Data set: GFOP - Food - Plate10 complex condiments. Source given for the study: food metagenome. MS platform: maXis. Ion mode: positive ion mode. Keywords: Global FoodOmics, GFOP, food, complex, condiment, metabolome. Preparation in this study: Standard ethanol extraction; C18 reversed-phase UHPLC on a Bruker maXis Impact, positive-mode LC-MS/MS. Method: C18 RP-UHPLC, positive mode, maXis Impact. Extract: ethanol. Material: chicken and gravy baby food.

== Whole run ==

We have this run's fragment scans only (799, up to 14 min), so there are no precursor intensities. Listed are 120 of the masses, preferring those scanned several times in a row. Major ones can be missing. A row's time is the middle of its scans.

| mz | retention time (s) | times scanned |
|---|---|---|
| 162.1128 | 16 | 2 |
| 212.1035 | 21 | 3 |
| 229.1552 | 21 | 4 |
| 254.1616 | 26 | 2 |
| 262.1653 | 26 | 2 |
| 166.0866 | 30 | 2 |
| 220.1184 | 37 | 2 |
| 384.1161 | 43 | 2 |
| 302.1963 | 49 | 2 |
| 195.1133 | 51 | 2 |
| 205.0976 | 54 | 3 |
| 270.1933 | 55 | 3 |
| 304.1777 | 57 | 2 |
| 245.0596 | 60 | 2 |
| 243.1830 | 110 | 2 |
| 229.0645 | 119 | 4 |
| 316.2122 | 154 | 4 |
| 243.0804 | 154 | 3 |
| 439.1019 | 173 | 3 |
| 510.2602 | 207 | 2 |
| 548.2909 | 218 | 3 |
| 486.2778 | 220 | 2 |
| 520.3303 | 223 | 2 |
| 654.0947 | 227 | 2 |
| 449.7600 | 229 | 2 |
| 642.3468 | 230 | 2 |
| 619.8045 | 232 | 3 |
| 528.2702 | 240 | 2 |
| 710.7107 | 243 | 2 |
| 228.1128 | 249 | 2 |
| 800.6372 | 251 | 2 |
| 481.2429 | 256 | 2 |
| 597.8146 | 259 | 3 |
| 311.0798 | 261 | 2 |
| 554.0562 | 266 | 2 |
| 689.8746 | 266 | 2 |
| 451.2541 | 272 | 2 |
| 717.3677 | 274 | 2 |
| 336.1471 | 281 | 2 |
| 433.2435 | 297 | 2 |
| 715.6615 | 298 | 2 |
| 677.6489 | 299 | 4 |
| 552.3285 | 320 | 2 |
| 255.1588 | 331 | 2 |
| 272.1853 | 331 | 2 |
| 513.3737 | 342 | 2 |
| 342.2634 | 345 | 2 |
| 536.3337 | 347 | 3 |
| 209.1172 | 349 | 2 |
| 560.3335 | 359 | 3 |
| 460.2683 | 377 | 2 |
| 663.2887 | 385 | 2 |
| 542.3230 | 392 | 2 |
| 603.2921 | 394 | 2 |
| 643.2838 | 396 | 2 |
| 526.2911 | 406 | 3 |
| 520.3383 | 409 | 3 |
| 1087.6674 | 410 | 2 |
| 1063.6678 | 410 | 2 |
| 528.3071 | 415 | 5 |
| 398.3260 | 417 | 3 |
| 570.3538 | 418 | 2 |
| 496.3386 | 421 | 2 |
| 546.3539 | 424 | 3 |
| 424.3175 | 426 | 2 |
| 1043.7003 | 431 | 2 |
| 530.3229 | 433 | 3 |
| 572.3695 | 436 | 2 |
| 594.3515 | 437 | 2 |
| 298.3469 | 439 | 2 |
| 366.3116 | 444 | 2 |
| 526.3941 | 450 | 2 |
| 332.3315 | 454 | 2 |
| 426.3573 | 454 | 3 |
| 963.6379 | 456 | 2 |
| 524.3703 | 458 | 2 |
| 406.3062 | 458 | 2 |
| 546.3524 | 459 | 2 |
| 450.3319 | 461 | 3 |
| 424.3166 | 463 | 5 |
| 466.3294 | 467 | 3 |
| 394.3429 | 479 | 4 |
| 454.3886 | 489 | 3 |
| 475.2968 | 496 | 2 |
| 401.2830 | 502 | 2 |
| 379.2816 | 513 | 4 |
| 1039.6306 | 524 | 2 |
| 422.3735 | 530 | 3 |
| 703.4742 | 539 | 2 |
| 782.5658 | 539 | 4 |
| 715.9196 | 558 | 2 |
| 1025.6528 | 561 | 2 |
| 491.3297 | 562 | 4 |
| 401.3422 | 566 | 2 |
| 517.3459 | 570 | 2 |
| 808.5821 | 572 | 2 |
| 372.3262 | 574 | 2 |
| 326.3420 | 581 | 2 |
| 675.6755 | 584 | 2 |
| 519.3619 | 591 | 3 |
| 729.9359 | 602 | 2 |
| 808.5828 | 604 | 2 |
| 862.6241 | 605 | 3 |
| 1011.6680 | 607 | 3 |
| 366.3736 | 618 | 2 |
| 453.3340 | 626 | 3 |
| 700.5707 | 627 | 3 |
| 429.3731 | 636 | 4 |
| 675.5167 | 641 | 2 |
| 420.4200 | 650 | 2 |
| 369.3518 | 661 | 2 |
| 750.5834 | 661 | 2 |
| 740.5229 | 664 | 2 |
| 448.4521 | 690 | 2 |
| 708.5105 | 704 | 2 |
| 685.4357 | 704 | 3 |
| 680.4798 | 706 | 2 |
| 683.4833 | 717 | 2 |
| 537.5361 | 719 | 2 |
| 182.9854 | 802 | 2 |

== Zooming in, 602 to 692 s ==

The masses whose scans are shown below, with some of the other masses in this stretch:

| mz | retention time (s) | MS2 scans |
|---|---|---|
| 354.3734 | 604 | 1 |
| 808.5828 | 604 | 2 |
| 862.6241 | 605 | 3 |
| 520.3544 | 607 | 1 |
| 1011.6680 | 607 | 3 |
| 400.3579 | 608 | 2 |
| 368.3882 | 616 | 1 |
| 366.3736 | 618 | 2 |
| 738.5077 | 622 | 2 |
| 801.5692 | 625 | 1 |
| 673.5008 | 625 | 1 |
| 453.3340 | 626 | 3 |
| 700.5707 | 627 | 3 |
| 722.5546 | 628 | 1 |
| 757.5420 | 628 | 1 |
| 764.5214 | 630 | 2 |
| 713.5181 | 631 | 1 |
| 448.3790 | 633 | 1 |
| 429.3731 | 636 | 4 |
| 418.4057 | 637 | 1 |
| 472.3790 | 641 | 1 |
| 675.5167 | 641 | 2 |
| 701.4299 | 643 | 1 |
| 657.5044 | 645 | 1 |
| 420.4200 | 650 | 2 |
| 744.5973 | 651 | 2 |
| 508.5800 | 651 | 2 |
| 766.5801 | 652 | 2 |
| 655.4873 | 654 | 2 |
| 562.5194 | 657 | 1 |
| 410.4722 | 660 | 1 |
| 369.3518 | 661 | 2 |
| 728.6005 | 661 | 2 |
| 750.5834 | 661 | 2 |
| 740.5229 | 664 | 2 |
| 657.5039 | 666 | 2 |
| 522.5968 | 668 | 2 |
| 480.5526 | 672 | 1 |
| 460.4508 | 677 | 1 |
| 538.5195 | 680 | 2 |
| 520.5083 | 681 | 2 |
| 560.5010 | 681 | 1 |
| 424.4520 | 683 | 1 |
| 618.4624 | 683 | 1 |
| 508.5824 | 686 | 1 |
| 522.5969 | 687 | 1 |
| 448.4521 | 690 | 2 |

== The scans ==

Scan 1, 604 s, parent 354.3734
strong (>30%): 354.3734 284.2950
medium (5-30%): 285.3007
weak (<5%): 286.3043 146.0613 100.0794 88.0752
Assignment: Ion C23H48NO+, likely [M+H]+ of C23H47NO; structure open. Likely class: Fatty Acyls.
Peak assignments:
  88.0752 C4H10NO+
  284.2950 C18H38NO+ (loss of C5H10)
  354.3734 C23H48NO+ precursor

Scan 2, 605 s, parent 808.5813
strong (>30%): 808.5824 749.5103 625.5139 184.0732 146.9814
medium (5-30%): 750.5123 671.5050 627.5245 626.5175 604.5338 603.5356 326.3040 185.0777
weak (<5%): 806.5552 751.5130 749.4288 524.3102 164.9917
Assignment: Tentative composition C44H84NNaO8P+. Likely class: Glycerophospholipids. A better scan would help confirm this.
Peak assignments:
  146.9814 C2H5NaO4P+
  326.3040 C20H40NO2+
  749.5103 C41H75NaO8P+ (loss of C3H9N)
  808.5824 C44H84NNaO8P+ precursor

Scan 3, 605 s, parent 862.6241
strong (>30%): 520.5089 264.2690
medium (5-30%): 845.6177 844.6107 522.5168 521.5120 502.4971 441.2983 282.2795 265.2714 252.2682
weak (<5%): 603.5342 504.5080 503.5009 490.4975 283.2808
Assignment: Lipid Hex2Cer 18:1;O2/16:0 (C46H87NO13, [M+H]+), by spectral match. Belongs to dihexosylceramide.
Peak assignments:
  252.2682 C17H34N+
  264.2690 C18H34N+
  282.2795 C18H36NO+
  490.4975 C33H64NO+
  502.4971 C34H64NO+
  520.5089 C34H66NO2+

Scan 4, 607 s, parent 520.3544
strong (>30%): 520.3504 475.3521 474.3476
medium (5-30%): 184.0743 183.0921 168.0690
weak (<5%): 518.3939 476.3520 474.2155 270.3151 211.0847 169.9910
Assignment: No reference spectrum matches. Formula candidates: C29H50N3O3S+ 0.16. Neutral losses: CH2O2 to 474.3476.

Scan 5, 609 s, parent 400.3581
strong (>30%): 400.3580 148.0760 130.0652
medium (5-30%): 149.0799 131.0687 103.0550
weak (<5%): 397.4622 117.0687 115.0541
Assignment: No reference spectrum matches. Formula candidates: C27H46NO+ 0.81. If right, neutral C27H45NO, [M+H]+. Assuming C27H46NO+: peaks explained: 148.0760 C9H10NO+, 130.0652 C9H8N+, 115.0541 C9H7+, 103.0550 C8H7+.

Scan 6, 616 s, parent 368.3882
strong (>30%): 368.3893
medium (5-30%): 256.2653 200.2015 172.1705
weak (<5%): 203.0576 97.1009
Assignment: Ion C24H50NO+, likely [M+H]+ of C24H49NO; structure open. Likely class: Fatty Acyls.
Peak assignments:
  97.1009 C7H13+
  172.1705 C10H22NO+ (loss of C14H28)
  200.2015 C12H26NO+ (loss of C12H24)
  256.2653 C16H34NO+ (loss of C8H16)
  368.3893 C24H50NO+ precursor

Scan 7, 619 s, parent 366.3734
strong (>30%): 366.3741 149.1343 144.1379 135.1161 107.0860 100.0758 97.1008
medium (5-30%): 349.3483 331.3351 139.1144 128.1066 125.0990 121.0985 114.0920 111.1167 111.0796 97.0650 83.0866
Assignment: A weak lead: FA 24:1 amide, C24H47NO, [M+H]+.
Peak assignments:
  83.0866 C6H11+
  97.0650 C6H9O+
  97.1008 C7H13+
  100.0758 C5H10NO+
  107.0860 C8H11+
  111.0796 C7H11O+
  111.1167 C8H15+
  114.0920 C6H12NO+
  128.1066 C7H14NO+
  135.1161 C10H15+
  144.1379 C8H18NO+
  331.3351 C24H43+ (loss of H2O + NH3)
  349.3483 C24H45O+ (loss of NH3)
  366.3741 C24H48NO+ precursor

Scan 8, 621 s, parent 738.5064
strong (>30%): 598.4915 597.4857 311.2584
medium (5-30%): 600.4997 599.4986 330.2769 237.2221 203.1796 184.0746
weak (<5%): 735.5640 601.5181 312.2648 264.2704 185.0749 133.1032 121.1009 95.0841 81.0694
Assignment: Composition C41H73NO8P+; not identified further. Likely class: Glycerophospholipids.
Peak assignments:
  121.1009 C9H13+
  203.1796 C15H23+
  237.2221 C16H29O+
  311.2584 C19H35O3+
  601.5181 C39H69O4+ (loss of C2H4NO4P)

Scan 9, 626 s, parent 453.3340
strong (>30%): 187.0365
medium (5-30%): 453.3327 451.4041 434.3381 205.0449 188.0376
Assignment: Tentative composition C28H46NaO3+.
Candidates for C28H46O3 [M+Na]+, with the chance of each:
  0.11 Cc1c(O)cc2c(c1C=O)OC(C)(CCCC(C)CCCC(C)CCCC(C)C)CC2
  0.10 Cc1cc(O)c(C=O)c2c1OC(C)(CCCC(C)CCCC(C)CCCC(C)C)CC2
  0.06 CC(=O)c1c(O)ccc2c1OC(C)(CCCC(C)CCCC(C)CCCC(C)C)CC2
  0.04 CC(=O)c1cc2c(cc1O)OC(C)(CCCC(C)CCCC(C)CCCC(C)C)CC2
  0.69 none of these
Peak assignments:
  187.0365 C9H8NaO3+
  453.3327 C28H46NaO3+ precursor

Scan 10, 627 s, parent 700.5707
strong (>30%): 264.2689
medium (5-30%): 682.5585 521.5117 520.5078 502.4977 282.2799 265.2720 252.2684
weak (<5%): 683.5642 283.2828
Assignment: The fragments point to hexosylceramide: HexCer 18:1;O2/16:0, C40H77NO8, [M+H]+.
Peak assignments:
  252.2684 C17H34N+
  264.2689 C18H34N+
  282.2799 C18H36NO+
  502.4977 C34H64NO+ (loss of C6H14O7)
  520.5078 C34H66NO2+ (loss of C6H12O6)
  682.5585 C40H76NO7+ (loss of H2O)

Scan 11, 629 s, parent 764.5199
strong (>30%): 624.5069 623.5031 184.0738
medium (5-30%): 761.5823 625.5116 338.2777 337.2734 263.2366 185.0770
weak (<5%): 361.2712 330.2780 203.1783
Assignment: Composition C43H75NO8P+; not identified further. Likely class: Glycerophospholipids.
Peak assignments:
  184.0738 C5H15NO4P+
  203.1783 C15H23+
  263.2366 C18H31O+
  337.2734 C21H37O3+
  623.5031 C41H67O4+ (loss of C2H8NO4P)
  624.5069 C37H71NO4P+ (loss of C6H4O4)

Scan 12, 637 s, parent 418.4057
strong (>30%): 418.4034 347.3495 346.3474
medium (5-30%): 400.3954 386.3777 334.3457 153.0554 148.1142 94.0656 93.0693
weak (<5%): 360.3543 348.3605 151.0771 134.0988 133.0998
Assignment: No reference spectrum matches. Formula: undetermined. Neutral losses: H2O to 400.3954. Fragments with one fitting formula: 94.0656 C6H8N+.

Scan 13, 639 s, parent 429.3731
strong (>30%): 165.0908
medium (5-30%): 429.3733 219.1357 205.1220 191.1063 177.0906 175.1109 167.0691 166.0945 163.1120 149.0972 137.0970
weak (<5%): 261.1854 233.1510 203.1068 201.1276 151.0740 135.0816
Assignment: Composition C29H49O2+; not identified further. Likely class: Prenol lipids.
Peak assignments:
  135.0816 C9H11O+
  137.0970 C9H13O+
  149.0972 C10H13O+
  163.1120 C11H15O+
  165.0908 C10H13O2+
  175.1109 C12H15O+
  177.0906 C11H13O2+
  191.1063 C12H15O2+
  201.1276 C14H17O+
  203.1068 C13H15O2+
  205.1220 C13H17O2+
  429.3733 C29H49O2+ precursor

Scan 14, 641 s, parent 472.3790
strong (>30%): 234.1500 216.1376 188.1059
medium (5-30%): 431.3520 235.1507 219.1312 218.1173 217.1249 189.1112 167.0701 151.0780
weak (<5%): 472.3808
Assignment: Tentative composition C30H50NO3+.
Peak assignments:
  167.0701 C9H11O3+
  188.1059 C12H14NO+
  216.1376 C14H18NO+
  218.1173 C13H16NO2+
  234.1500 C14H20NO2+
  431.3520 C28H47O3+ (loss of C2H3N)
  472.3808 C30H50NO3+ precursor

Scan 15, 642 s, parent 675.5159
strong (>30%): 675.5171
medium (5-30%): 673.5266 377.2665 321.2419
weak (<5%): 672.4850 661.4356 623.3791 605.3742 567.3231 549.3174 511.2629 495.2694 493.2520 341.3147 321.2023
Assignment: Tentative composition C39H72NaO7+. This ion alone may not settle the call.

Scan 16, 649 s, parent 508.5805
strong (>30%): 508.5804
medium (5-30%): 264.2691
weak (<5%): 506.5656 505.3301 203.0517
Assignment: Composition C35H74N+; not identified further.

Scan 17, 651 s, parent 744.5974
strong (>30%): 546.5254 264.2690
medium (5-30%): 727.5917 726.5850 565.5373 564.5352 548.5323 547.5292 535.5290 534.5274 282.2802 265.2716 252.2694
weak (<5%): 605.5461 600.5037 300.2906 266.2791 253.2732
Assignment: A weak lead: HexCer 36:1;O3, C42H81NO9, [M+H]+.
Peak assignments:
  252.2694 C17H34N+
  264.2690 C18H34N+
  282.2802 C18H36NO+
  534.5274 C35H68NO2+
  546.5254 C36H68NO2+ (loss of C6H14O7)
  564.5352 C36H70NO3+ (loss of C6H12O6)
  605.5461 C39H73O4+ (loss of C3H9NO5)
  726.5850 C42H80NO8+ (loss of H2O)

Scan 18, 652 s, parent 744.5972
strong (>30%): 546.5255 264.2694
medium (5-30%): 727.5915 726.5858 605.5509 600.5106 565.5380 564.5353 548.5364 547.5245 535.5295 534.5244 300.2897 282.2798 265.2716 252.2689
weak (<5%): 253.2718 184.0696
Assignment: A weak lead: HexCer 36:1;O3, C42H81NO9, [M+H]+.
Peak assignments:
  252.2689 C17H34N+
  264.2694 C18H34N+
  282.2798 C18H36NO+
  300.2897 C18H38NO2+
  534.5244 C35H68NO2+
  546.5255 C36H68NO2+ (loss of C6H14O7)
  547.5245 C40H67+
  548.5364 C36H70NO2+ (loss of C6H12O7)
  564.5353 C36H70NO3+ (loss of C6H12O6)
  565.5380 C40H69O+
  605.5509 C39H73O4+ (loss of C3H9NO5)
  726.5858 C42H80NO8+ (loss of H2O)

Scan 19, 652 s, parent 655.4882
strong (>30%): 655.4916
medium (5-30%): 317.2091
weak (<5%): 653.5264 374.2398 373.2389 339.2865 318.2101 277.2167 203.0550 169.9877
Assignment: Tentative composition C39H68NaO6+.
Peak assignments:
  203.0550 C8H11O6+
  277.2167 C18H29O2+
  339.2865 C19H40NaO3+
  373.2389 C23H33O4+
  655.4916 C39H68NaO6+ precursor

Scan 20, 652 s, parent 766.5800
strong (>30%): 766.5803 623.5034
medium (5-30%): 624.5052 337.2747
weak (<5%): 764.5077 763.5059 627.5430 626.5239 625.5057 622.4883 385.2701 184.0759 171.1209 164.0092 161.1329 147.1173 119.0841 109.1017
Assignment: Appears at about the same time as scan 17, and the two masses fit one molecule, C42H81NO9, as [M+H]+ there and [M+Na]+ here. A weak lead: HexCer 36:1;O3, C42H81NO9, [M+Na]+. This ion alone may not settle the call.
Peak assignments:
  109.1017 C8H13+
  147.1173 C11H15+
  161.1329 C12H17+
  184.0759 C12H10NO+
  337.2747 C21H37O3+
  622.4883 C33H68NO9+ (loss of C9H13Na)
  766.5803 C42H81NNaO9+ precursor

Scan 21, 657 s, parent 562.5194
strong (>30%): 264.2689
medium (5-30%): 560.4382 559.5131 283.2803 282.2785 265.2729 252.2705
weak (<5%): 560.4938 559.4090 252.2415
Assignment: Level 3: Cer 18:1;O2/18:2 | C36H67NO3 | [M+H]+.
Peak assignments:
  252.2705 C17H34N+
  264.2689 C18H34N+
  282.2785 C18H36NO+

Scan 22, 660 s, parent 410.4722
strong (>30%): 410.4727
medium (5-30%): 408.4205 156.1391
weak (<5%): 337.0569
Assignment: Tentative composition C28H60N+.

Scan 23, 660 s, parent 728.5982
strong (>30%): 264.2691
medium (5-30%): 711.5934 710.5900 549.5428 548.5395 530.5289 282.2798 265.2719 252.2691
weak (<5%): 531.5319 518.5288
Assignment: Tentative: HexCer 18:1;O2/18:0 (C42H81NO8, [M+H]+). Double-bond positions are not determined. Class: hexosylceramide.
Peak assignments:
  252.2691 C17H34N+
  264.2691 C18H34N+
  282.2798 C18H36NO+
  518.5288 C35H68NO+
  530.5289 C36H68NO+ (loss of C6H14O7)
  548.5395 C36H70NO2+ (loss of C6H12O6)

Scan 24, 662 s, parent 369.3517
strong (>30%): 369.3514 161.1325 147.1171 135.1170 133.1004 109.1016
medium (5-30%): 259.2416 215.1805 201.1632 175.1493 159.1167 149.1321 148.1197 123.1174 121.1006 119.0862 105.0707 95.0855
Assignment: Composition C27H45+; not identified further. Likely class: Steroids and steroid derivatives.
Peak assignments:
  95.0855 C7H11+
  105.0707 C8H9+
  109.1016 C8H13+
  119.0862 C9H11+
  121.1006 C9H13+
  123.1174 C9H15+
  133.1004 C10H13+
  135.1170 C10H15+
  147.1171 C11H15+
  149.1321 C11H17+
  159.1167 C12H15+
  161.1325 C12H17+
  175.1493 C13H19+ (loss of C14H26)
  201.1632 C15H21+ (loss of C12H24)
  215.1805 C16H23+ (loss of C11H22)
  259.2416 C19H31+ (loss of C8H14)
  369.3514 C27H45+ precursor

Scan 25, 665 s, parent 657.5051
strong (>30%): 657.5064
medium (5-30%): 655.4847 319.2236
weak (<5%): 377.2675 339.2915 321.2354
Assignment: Tentative composition C39H70NaO6+.
Peak assignments:
  319.2236 C18H32NaO3+
  339.2915 C21H39O3+
  657.5064 C39H70NaO6+ precursor

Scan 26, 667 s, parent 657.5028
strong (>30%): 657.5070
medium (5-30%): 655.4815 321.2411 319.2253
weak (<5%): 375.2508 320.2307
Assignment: Tentative composition C39H70NaO6+.

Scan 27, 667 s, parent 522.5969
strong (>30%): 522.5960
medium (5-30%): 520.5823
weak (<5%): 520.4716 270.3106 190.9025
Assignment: Composition C36H76N+; not identified further.

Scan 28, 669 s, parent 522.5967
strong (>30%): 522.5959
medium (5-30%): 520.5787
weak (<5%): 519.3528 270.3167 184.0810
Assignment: Composition C36H76N+; not identified further.

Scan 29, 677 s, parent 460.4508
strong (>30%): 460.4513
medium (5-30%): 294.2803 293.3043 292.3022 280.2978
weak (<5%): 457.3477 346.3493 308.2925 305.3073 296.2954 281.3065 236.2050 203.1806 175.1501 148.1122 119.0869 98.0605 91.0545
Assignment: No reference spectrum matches. Formula candidates: C31H58NO+ 0.71. If right, neutral C31H57NO, [M+H]+. Assuming C31H58NO+: fragment formulas: 346.3493 C24H44N+, 308.2925 C20H38NO+, 296.2954 C19H38NO+, 294.2803 C19H36NO+, 292.3022 C20H38N+, 280.2978 C19H38N+, 203.1806 C15H23+, 148.1122 C10H14N+, 119.0869 C9H11+, 98.0605 C5H8NO+, 91.0545 C7H7+.

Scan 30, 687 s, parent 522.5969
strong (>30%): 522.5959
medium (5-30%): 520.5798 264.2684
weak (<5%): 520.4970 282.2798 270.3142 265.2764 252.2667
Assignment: Ion C36H76N+, likely [M+H]+ of C36H75N; structure open.

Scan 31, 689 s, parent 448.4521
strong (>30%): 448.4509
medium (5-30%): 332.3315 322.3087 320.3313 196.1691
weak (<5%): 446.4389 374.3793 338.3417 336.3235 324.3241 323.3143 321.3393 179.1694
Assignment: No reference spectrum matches. Formula candidates: C30H58NO+ 0.85. Assuming C30H58NO+: fragments: 374.3793 C26H48N+, 338.3417 C22H44NO+, 336.3235 C22H42NO+, 332.3315 C23H42N+, 324.3241 C21H42NO+, 322.3087 C21H40NO+, 320.3313 C22H42N+, 196.1691 C12H22NO+.

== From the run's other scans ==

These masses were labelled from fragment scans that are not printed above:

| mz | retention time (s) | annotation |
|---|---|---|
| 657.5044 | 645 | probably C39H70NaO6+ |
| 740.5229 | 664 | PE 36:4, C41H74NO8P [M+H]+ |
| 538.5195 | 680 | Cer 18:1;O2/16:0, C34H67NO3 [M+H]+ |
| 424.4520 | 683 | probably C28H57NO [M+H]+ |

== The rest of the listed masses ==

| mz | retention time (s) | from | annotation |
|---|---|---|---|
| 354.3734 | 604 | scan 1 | probably C23H47NO [M+H]+ |
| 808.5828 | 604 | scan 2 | tentatively C44H84NNaO8P+ |
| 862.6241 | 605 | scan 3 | putatively Hex2Cer 18:1;O2/16:0, C46H87NO13 [M+H]+ |
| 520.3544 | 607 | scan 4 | not assigned |
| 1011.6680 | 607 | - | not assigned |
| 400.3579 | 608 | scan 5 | not assigned |
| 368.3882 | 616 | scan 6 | probably C24H49NO [M+H]+ |
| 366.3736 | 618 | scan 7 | tentatively FA 24:1 amide, C24H47NO [M+H]+, usually a lab contaminant |
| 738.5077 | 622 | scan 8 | C41H73NO8P+ |
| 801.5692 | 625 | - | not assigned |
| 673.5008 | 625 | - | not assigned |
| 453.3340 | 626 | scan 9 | tentatively C28H46NaO3+ |
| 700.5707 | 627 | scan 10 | HexCer 18:1;O2/16:0, C40H77NO8 [M+H]+ |
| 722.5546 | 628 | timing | probably [M+Na]+ of the molecule that gives 700.5707 (HexCer 18:1;O2/16:0) |
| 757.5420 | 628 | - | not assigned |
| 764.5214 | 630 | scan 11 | C43H75NO8P+ |
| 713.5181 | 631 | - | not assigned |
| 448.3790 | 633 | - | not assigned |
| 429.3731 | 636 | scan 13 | C29H49O2+ |
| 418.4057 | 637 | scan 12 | not assigned |
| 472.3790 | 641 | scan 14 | tentatively C30H50NO3+ |
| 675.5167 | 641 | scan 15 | tentatively C39H72NaO7+ |
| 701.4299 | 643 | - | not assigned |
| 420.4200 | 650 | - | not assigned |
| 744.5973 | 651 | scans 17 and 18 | tentatively HexCer 36:1;O3, C42H81NO9 [M+H]+ |
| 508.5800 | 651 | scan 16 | probably C35H74N+ |
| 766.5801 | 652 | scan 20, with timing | probably [M+Na]+ of the molecule that gives 744.5973 (tentatively HexCer 36:1;O3) |
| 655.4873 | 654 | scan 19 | tentatively C39H68NaO6+ |
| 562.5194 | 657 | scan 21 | Cer 18:1;O2/18:2, C36H67NO3 [M+H]+ |
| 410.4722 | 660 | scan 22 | tentatively C28H60N+ |
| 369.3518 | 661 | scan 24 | C27H45+ |
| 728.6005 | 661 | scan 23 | tentatively HexCer 18:1;O2/18:0 or an isomer, C42H81NO8 [M+H]+ |
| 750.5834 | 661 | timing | probably [M+Na]+ of the molecule that gives 728.6005 (tentatively HexCer 18:1;O2/18:0 or an isomer) |
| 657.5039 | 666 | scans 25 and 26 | tentatively C39H70NaO6+ |
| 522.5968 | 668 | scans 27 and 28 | probably C36H76N+ |
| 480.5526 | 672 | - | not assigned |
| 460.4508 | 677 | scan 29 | not assigned |
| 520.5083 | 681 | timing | probably [M+H-H2O]+ of the molecule that gives 538.5195 (Cer 18:1;O2/16:0) |
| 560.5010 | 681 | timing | probably [M+Na]+ of the molecule that gives 538.5195 (Cer 18:1;O2/16:0) |
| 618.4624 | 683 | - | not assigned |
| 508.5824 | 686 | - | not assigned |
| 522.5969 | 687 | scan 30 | probably C36H75N [M+H]+ |
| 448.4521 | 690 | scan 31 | not assigned |

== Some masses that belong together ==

- At 627 s, 2 masses probably come from one molecule, HexCer 18:1;O2/16:0 (C40H77NO8): 700.5707 [M+H]+ and 722.5546 [M+Na]+.
- At 651 s, 2 masses probably come from one molecule, tentatively HexCer 36:1;O3 (C42H81NO9): 744.5973 [M+H]+ and 766.5801 [M+Na]+.
- At 661 s, 2 masses probably come from one molecule, tentatively HexCer 18:1;O2/18:0 or an isomer (C42H81NO8): 728.6005 [M+H]+ and 750.5834 [M+Na]+.
- At 680 s, 3 masses probably come from one molecule, Cer 18:1;O2/16:0 (C34H67NO3): 538.5195 [M+H]+, 560.5010 [M+Na]+ and 520.5083 [M+H-H2O]+.